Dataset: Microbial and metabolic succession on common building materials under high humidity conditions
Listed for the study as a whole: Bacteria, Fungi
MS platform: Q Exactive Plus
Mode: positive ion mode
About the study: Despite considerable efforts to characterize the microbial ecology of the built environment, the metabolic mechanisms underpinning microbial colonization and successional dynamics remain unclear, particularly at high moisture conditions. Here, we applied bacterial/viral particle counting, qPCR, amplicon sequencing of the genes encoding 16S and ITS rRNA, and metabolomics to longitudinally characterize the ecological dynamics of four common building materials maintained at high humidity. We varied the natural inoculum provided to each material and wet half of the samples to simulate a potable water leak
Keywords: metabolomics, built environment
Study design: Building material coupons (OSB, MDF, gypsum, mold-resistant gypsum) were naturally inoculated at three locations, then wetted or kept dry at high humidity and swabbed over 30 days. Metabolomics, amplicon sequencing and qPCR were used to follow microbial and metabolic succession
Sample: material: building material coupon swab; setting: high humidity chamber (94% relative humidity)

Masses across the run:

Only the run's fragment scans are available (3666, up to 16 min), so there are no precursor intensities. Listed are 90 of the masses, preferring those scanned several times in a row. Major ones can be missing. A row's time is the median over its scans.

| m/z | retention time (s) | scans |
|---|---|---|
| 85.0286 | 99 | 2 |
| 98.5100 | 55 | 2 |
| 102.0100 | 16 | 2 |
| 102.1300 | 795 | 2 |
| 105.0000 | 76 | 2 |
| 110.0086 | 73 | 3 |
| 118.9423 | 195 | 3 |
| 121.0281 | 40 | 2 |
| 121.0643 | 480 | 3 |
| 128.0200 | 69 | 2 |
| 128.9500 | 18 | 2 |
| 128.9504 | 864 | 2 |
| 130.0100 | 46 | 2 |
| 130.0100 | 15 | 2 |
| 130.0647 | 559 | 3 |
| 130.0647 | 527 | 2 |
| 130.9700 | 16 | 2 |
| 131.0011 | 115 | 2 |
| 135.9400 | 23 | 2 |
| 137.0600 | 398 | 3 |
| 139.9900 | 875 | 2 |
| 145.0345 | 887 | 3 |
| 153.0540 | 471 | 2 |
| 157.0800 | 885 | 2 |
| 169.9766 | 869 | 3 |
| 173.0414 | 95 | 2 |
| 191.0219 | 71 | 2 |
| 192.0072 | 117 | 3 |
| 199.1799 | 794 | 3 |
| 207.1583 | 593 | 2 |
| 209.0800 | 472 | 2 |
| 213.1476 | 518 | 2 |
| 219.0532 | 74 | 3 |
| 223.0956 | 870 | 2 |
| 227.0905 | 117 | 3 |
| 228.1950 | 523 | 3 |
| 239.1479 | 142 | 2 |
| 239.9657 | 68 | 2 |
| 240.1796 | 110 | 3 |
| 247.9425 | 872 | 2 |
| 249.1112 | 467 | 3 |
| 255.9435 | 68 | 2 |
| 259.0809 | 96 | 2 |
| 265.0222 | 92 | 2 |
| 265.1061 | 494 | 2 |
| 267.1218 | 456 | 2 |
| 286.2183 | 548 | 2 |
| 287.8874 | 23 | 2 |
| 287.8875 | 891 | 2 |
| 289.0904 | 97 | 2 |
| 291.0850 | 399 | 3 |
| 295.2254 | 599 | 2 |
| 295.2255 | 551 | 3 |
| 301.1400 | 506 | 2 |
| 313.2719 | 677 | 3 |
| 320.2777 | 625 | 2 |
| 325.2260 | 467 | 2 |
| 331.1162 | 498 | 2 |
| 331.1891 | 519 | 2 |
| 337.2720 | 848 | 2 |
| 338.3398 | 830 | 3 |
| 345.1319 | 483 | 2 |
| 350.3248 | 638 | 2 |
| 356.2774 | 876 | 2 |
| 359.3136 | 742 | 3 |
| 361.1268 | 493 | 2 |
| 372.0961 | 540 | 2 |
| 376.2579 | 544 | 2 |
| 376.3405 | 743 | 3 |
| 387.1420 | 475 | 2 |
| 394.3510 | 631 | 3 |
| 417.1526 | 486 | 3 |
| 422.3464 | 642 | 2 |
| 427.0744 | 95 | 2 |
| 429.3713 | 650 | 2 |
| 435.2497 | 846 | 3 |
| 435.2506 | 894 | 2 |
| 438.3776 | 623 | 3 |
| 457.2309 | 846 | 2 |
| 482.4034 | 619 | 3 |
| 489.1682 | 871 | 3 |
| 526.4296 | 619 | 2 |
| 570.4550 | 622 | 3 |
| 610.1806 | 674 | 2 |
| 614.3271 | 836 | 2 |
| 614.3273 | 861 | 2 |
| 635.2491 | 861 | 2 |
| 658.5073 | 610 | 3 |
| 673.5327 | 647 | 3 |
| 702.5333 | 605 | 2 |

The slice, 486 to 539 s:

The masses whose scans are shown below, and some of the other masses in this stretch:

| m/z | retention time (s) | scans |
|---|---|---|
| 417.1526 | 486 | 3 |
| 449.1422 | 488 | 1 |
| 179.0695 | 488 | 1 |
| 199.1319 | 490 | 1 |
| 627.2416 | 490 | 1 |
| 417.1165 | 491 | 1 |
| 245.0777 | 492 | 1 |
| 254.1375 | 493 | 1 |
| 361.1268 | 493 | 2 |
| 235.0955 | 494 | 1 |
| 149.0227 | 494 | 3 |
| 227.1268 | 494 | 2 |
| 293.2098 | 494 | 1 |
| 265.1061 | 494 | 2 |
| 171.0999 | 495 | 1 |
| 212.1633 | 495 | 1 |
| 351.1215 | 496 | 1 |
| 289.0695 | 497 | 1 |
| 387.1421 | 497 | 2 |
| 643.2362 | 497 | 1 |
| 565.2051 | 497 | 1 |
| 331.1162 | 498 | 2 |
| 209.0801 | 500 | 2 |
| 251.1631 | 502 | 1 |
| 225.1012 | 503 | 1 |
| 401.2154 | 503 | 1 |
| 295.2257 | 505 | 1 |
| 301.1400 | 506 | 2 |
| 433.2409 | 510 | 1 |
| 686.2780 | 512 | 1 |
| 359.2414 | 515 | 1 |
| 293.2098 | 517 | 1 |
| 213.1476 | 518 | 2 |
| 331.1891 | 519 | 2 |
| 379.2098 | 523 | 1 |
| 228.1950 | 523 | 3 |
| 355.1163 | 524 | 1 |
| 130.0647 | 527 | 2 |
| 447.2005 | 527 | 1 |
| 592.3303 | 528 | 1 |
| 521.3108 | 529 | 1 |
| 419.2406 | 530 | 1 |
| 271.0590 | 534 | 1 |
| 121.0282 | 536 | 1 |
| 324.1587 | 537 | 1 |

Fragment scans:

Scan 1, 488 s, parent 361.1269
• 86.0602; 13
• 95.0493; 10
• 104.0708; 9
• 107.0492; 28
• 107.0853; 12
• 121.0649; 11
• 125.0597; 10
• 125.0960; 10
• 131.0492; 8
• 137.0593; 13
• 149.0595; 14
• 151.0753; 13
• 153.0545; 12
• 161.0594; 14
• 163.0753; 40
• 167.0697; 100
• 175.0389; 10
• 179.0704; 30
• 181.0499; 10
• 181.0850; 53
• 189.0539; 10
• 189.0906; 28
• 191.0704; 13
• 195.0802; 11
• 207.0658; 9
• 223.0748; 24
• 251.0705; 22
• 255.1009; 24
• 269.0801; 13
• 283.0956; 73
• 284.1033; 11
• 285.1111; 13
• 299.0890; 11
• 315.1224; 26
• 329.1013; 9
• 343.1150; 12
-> C19H21O7+; most likely C19H20O7 as [M+H]+. No structure assigned. Confidence 0.80.
Assigned peaks:
95.0493 C6H7O+
107.0492 C7H7O+
107.0853 C8H11+
121.0649 C8H9O+
125.0597 C7H9O2+
125.0960 C8H13O+
131.0492 C9H7O+
137.0593 C8H9O2+
149.0595 C9H9O2+
151.0753 C9H11O2+
153.0545 C8H9O3+
161.0594 C10H9O2+
163.0753 C10H11O2+
167.0697 C9H11O3+
175.0389 C10H7O3+
179.0704 C10H11O3+
181.0499 C9H9O4+
181.0850 C10H13O3+
189.0539 C11H9O3+
189.0906 C12H13O2+
191.0704 C11H11O3+
195.0802 C14H11O+
207.0658 C11H11O4+
223.0748 C15H11O2+
251.0705 C16H11O3+
255.1009 C16H15O3+
269.0801 C16H13O4+
283.0956 C17H15O4+
284.1033 C17H16O4+•
285.1111 C17H17O4+
299.0890 C17H15O5+
315.1224 C18H19O5+
329.1013 C18H17O6+
343.1150 C19H19O6+

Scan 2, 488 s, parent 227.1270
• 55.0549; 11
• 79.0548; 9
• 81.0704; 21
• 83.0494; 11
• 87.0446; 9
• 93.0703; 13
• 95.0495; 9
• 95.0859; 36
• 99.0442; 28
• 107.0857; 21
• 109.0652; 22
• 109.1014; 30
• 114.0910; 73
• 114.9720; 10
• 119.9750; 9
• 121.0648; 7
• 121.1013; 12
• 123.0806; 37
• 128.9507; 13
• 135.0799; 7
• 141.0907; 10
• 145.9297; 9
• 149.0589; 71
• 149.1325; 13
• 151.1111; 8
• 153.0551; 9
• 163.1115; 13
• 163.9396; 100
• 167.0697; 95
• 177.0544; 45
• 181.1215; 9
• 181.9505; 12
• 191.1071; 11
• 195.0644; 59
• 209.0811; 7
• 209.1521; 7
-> C12H19O4+; most likely C12H18O4 as [M+H]+. No structure assigned. Confidence 0.74.
Assigned peaks:
55.0549 C4H7+
79.0548 C6H7+
81.0704 C6H9+
83.0494 C5H7O+
87.0446 C4H7O2+
93.0703 C7H9+
95.0495 C6H7O+
95.0859 C7H11+
99.0442 C5H7O2+
107.0857 C8H11+
109.0652 C7H9O+
109.1014 C8H13+
121.0648 C8H9O+
121.1013 C9H13+
123.0806 C8H11O+
135.0799 C9H11O+
141.0907 C8H13O2+
149.0589 C9H9O2+
149.1325 C11H17+
151.1111 C10H15O+
153.0551 C8H9O3+
163.1115 C11H15O+
167.0697 C9H11O3+
181.1215 C11H17O2+
191.1071 C12H15O2+

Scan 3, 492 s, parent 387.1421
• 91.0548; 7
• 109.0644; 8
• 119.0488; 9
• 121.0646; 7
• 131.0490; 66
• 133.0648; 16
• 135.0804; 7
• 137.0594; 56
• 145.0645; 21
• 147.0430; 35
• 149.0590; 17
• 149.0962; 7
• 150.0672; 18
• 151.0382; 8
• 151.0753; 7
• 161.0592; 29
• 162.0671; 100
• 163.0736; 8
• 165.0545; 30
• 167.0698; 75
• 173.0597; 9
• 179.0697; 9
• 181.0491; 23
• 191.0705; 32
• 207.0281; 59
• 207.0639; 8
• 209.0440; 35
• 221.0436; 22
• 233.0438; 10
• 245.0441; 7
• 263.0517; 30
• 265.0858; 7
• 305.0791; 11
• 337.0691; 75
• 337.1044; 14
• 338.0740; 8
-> Likely calcium adduct ion: CaC13H28N2O7Na+. Confidence 0.64.

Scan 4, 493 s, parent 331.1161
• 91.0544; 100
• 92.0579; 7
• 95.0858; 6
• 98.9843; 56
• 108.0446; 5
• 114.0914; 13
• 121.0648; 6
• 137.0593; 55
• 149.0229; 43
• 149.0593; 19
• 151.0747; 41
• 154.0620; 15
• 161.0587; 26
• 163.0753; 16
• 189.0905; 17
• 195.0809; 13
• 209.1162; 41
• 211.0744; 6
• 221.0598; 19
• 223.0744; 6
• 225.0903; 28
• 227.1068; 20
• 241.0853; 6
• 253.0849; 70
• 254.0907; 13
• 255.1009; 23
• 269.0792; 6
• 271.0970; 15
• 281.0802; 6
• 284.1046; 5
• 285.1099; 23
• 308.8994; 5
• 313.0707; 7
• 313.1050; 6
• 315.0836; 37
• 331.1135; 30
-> C18H19O6+; most likely C18H18O6 as [M+H]+. No structure assigned. Confidence 0.97.
Possible structures for C18H18O6 [M+H]+ (probability):
0.11 3,4-bis(4-hydroxy-3-methoxyphenyl)oxolan-2-one, COc1cc(C2COC(=O)C2c2ccc(O)c(OC)c2)ccc1O
0.07 Ficusal, COc1cc(C2Oc3c(OC)cc(C=O)cc3C2CO)ccc1O
0.05 COc1cc(O)cc(C2Oc3c(OC)cc(C=O)cc3C2CO)c1
0.77 other
Assigned peaks:
91.0544 C7H7+
95.0858 C7H11+
121.0648 C8H9O+
137.0593 C8H9O2+
149.0229 C8H5O3+
149.0593 C9H9O2+
151.0747 C9H11O2+
154.0620 C8H10O3+•
161.0587 C10H9O2+
163.0753 C10H11O2+
189.0905 C12H13O2+
195.0809 C14H11O+
211.0744 C14H11O2+
221.0598 C15H9O2+
223.0744 C15H11O2+
225.0903 C15H13O2+
227.1068 C15H15O2+
241.0853 C15H13O3+
253.0849 C16H13O3+
255.1009 C16H15O3+
269.0792 C16H13O4+
271.0970 C16H15O4+
281.0802 C17H13O4+
285.1099 C17H17O4+
313.1050 C18H17O5+
331.1135 C18H19O6+ precursor

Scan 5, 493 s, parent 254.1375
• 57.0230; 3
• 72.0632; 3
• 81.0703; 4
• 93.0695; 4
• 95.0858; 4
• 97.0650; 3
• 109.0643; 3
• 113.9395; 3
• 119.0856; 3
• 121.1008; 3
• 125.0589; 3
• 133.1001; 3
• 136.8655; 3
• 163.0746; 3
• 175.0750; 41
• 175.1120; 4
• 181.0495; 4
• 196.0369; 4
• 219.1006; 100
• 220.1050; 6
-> C13H20NO4+; most likely C13H16O4 as [M+NH4]+. No structure assigned. Confidence 0.91.
Assigned peaks:
95.0858 C7H11+
175.0750 C11H11O2+
181.0495 C9H9O4+
219.1006 C13H15O3+

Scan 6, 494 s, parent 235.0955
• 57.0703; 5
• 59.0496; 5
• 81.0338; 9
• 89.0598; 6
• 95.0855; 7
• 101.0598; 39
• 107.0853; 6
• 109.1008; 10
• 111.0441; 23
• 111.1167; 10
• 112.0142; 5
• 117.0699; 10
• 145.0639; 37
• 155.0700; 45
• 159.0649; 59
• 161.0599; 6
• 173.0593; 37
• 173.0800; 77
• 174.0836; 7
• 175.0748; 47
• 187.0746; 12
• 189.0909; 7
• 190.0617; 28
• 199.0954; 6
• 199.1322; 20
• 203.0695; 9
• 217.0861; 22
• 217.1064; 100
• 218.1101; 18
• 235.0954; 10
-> C13H15O4+; most likely C13H14O4 as [M+H]+. No structure assigned. Confidence 0.94.
Assigned peaks:
57.0703 C4H9+
59.0496 C3H7O+
81.0338 C5H5O+
89.0598 C4H9O2+
95.0855 C7H11+
101.0598 C5H9O2+
107.0853 C8H11+
111.0441 C6H7O2+
117.0699 C9H9+
145.0639 C10H9O+
155.0700 C8H11O3+
159.0649 C7H11O4+
161.0599 C10H9O2+
173.0593 C11H9O2+
175.0748 C11H11O2+
187.0746 C12H11O2+
189.0909 C12H13O2+
190.0617 C11H10O3+•
203.0695 C12H11O3+
217.0861 C13H13O3+
235.0954 C13H15O4+ precursor

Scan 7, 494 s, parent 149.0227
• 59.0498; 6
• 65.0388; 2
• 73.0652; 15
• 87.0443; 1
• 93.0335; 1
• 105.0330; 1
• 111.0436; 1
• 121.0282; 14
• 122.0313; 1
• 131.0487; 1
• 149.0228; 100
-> Composition C8H5O3+; not identified further.

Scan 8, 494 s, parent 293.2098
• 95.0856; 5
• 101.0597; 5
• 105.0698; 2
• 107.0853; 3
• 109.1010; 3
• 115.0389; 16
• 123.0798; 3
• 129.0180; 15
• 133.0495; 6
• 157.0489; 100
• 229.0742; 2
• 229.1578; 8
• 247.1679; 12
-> Ion formula probably C18H29O3+. This ion alone may not settle the call. Much of the strong signal is not assigned to this ion.

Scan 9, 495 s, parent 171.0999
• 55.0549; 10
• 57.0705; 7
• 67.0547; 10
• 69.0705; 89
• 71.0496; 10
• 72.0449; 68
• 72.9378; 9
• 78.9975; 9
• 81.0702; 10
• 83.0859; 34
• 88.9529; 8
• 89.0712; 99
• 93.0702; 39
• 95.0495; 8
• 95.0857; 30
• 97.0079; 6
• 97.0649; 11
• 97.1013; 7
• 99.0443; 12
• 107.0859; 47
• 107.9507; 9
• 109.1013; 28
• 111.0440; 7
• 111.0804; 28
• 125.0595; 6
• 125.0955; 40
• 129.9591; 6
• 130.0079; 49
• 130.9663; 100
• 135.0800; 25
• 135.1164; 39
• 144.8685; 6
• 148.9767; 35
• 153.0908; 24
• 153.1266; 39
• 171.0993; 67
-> Composition C9H15O3+; not identified further. This scan alone may not settle the call.

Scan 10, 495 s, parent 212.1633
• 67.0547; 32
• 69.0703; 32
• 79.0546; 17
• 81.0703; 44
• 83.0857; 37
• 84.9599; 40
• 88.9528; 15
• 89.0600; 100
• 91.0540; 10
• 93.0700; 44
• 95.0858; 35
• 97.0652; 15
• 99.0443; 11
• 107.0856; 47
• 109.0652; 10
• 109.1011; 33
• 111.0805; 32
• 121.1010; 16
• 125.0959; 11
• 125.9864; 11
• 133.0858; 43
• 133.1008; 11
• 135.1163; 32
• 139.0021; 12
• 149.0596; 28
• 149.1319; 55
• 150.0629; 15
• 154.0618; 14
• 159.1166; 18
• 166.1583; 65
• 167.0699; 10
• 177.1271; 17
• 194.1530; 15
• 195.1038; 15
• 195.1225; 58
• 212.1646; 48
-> Composition C12H22NO2+; not identified further. Confidence 0.99.
Assigned peaks:
67.0547 C5H7+
69.0703 C5H9+
79.0546 C6H7+
81.0703 C6H9+
83.0857 C6H11+
91.0540 C7H7+
93.0700 C7H9+
95.0858 C7H11+
97.0652 C6H9O+
99.0443 C5H7O2+
107.0856 C8H11+
109.0652 C7H9O+
109.1011 C8H13+
111.0805 C7H11O+
121.1010 C9H13+
125.0959 C8H13O+
133.1008 C10H13+
135.1163 C10H15+
149.1319 C11H17+
159.1166 C12H15+
166.1583 C11H20N+
177.1271 C12H17O+
194.1530 C12H20NO+
212.1646 C12H22NO2+ precursor

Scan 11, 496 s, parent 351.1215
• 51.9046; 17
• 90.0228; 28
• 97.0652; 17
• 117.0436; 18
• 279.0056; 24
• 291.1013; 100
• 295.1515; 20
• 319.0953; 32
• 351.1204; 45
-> Ion formula probably C21H19O5+. Confidence 0.84.
Assigned peaks:
97.0652 C6H9O+
291.1013 C19H15O3+
319.0953 C20H15O4+
351.1204 C21H19O5+ precursor

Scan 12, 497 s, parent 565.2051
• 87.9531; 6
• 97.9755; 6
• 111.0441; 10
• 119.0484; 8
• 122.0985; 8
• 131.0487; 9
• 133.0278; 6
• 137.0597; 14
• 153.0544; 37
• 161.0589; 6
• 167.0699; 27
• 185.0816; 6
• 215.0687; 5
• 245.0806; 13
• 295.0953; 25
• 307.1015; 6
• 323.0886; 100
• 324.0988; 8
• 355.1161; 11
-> Ion formula probably C31H33O10+. Confidence 0.77.
Assigned peaks:
111.0441 C6H7O2+
119.0484 C8H7O+
131.0487 C9H7O+
133.0278 C8H5O2+
137.0597 C8H9O2+
153.0544 C8H9O3+
161.0589 C10H9O2+
167.0699 C9H11O3+
185.0816 C9H13O4+
215.0687 C13H11O3+
245.0806 C14H13O4+
295.0953 C18H15O4+
307.1015 C12H19O9+
355.1161 C20H19O6+

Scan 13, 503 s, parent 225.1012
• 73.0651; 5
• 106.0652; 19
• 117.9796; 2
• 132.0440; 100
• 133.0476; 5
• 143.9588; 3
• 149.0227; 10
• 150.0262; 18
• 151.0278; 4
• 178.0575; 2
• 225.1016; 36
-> Composition C14H13N2O+; not identified further. Confidence 0.99.
Assigned peaks:
106.0652 C7H8N+
132.0440 C8H6NO+
225.1016 C14H13N2O+ precursor

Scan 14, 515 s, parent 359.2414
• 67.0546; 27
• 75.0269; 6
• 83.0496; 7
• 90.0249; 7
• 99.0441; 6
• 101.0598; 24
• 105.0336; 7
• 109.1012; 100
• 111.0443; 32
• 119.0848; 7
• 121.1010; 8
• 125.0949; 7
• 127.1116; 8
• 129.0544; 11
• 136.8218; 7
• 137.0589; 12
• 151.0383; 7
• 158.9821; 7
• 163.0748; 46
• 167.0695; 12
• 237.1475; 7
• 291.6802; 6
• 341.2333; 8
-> Ion formula probably C19H35O6+. Confidence 0.86.
Possible structures for C19H34O6 [M+H]+ (probability):
0.11 C=CC(CCC(C)OC1OC(C)C(O)CC1O)CC(=O)OC(C)(C)C
0.05 CC(CCC1C(C)C1C(=O)OC(C)(C)C)OC1OC(C)C(O)CC1O
0.84 other
Assigned peaks:
67.0546 C5H7+
83.0496 C5H7O+
99.0441 C5H7O2+
101.0598 C5H9O2+
105.0336 C7H5O+
109.1012 C8H13+
111.0443 C6H7O2+
119.0848 C9H11+
121.1010 C9H13+
125.0949 C8H13O+
127.1116 C8H15O+
129.0544 C6H9O3+
137.0589 C8H9O2+
151.0383 C8H7O3+
163.0748 C10H11O2+
167.0695 C9H11O3+
341.2333 C19H33O5+

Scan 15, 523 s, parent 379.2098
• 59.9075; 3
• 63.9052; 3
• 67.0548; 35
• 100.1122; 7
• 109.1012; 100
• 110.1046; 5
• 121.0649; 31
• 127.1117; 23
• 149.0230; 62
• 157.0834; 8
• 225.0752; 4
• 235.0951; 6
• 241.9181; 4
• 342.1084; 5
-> Candidate ion formulas, none certain: C21H31O6+ 0.78. If right, neutral C21H30O6, [M+H]+. Under C21H31O6+: assigned ions: 235.0951 C13H15O4+, 149.0230 C8H5O3+, 127.1117 C8H15O+, 121.0649 C8H9O+, 109.1012 C8H13+, 67.0548 C5H7+.

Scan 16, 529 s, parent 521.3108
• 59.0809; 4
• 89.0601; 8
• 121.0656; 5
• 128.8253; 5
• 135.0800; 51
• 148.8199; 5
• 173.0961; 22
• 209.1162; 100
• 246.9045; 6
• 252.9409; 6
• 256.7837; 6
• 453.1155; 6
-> Candidate ion formulas, none certain: C29H45O8+ 0.21. Fragments with one fitting formula: 89.0601 C4H9O2+.

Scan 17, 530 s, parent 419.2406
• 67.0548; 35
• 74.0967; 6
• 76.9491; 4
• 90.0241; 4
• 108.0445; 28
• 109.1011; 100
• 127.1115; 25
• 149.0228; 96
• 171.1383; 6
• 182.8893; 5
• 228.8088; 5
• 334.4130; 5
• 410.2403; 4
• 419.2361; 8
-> Tentatively CC(C)(C)c1cc(CCC(=O)OCC(CO)(CO)CO)cc(C(C)(C)C)c1O (C22H36O6, [M+Na]+). This ion alone may not settle the call. Confidence 0.68.
Assigned peaks:
67.0548 C5H7+
109.1011 C8H13+
127.1115 C8H15O+
149.0228 C8H5O3+
171.1383 C10H19O2+
419.2361 C22H36NaO6+ precursor

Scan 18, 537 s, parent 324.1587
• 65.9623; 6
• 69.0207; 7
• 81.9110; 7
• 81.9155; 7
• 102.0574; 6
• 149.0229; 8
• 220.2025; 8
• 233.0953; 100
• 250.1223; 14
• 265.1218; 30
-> C20H22NO3+; most likely C20H21NO3 as [M+H]+. No structure assigned. Confidence 0.91.
Possible structures for C20H21NO3 [M+H]+ (probability):
0.36 N-Acetylnornuciferine, COc1cc2c3c(c1OC)-c1ccccc1CC3N(C(C)=O)CC2
0.04 N-[2-(3,4-dimethoxyphenanthren-1-yl)ethyl]acetamide, COc1cc(CCNC(C)=O)c2ccc3ccccc3c2c1OC
0.60 other
Assigned peaks:
149.0229 C8H5O3+
233.0953 C17H13O+
250.1223 C17H16NO+
265.1218 C18H17O2+

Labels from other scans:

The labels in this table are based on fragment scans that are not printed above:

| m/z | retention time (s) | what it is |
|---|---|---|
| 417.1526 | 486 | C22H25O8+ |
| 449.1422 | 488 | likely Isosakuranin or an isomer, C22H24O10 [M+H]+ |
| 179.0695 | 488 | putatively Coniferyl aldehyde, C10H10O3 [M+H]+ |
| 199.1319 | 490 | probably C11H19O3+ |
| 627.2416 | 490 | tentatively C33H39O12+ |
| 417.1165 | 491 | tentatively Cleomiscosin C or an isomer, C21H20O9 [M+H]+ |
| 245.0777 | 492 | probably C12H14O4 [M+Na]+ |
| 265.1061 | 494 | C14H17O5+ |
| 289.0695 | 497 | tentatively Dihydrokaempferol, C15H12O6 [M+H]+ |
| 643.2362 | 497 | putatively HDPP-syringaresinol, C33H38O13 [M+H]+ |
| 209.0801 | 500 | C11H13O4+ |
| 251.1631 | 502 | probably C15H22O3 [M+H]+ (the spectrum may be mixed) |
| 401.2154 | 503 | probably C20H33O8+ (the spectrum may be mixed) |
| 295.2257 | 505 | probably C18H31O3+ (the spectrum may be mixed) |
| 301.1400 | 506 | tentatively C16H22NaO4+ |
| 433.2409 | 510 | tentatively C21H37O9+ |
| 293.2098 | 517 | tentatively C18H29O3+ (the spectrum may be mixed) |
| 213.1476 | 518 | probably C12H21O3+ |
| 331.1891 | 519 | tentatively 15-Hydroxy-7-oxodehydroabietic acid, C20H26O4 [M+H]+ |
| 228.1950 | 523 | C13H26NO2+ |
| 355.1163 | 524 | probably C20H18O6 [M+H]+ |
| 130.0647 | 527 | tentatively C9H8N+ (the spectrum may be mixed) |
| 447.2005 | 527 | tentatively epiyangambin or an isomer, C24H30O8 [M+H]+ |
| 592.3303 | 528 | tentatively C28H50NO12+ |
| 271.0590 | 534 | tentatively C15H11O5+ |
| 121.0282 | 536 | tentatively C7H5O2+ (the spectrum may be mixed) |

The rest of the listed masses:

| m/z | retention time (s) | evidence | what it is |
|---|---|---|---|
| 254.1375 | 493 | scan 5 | probably C13H16O4 [M+NH4]+ |
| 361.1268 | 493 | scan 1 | probably C19H20O7 [M+H]+ |
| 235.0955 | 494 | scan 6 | probably C13H14O4 [M+H]+ |
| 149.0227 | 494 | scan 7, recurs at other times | probably C8H5O3+ (perhaps background, or a peak's tail) |
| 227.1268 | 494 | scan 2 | probably C12H18O4 [M+H]+ |
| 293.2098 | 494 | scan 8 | tentatively C18H29O3+ (the spectrum may be mixed) |
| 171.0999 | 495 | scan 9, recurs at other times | probably C9H15O3+ (perhaps background, or a peak's tail) |
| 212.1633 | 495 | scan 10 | C12H22NO2+ |
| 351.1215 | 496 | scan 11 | tentatively C21H19O5+ |
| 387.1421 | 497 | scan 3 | probably a calcium adduct ion |
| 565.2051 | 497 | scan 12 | tentatively C31H33O10+ |
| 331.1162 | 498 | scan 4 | probably C18H18O6 [M+H]+ |
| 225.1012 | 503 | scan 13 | C14H13N2O+ |
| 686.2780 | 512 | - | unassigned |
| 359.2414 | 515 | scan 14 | tentatively C19H35O6+ |
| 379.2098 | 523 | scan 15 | unassigned |
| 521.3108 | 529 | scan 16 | unassigned |
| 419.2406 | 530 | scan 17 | tentatively CC(C)(C)c1cc(CCC(=O)OCC(CO)(CO)CO)cc(C(C)(C)C)c1O, C22H36O6 [M+Na]+, usually a lab contaminant |
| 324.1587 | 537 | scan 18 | probably C20H21NO3 [M+H]+ |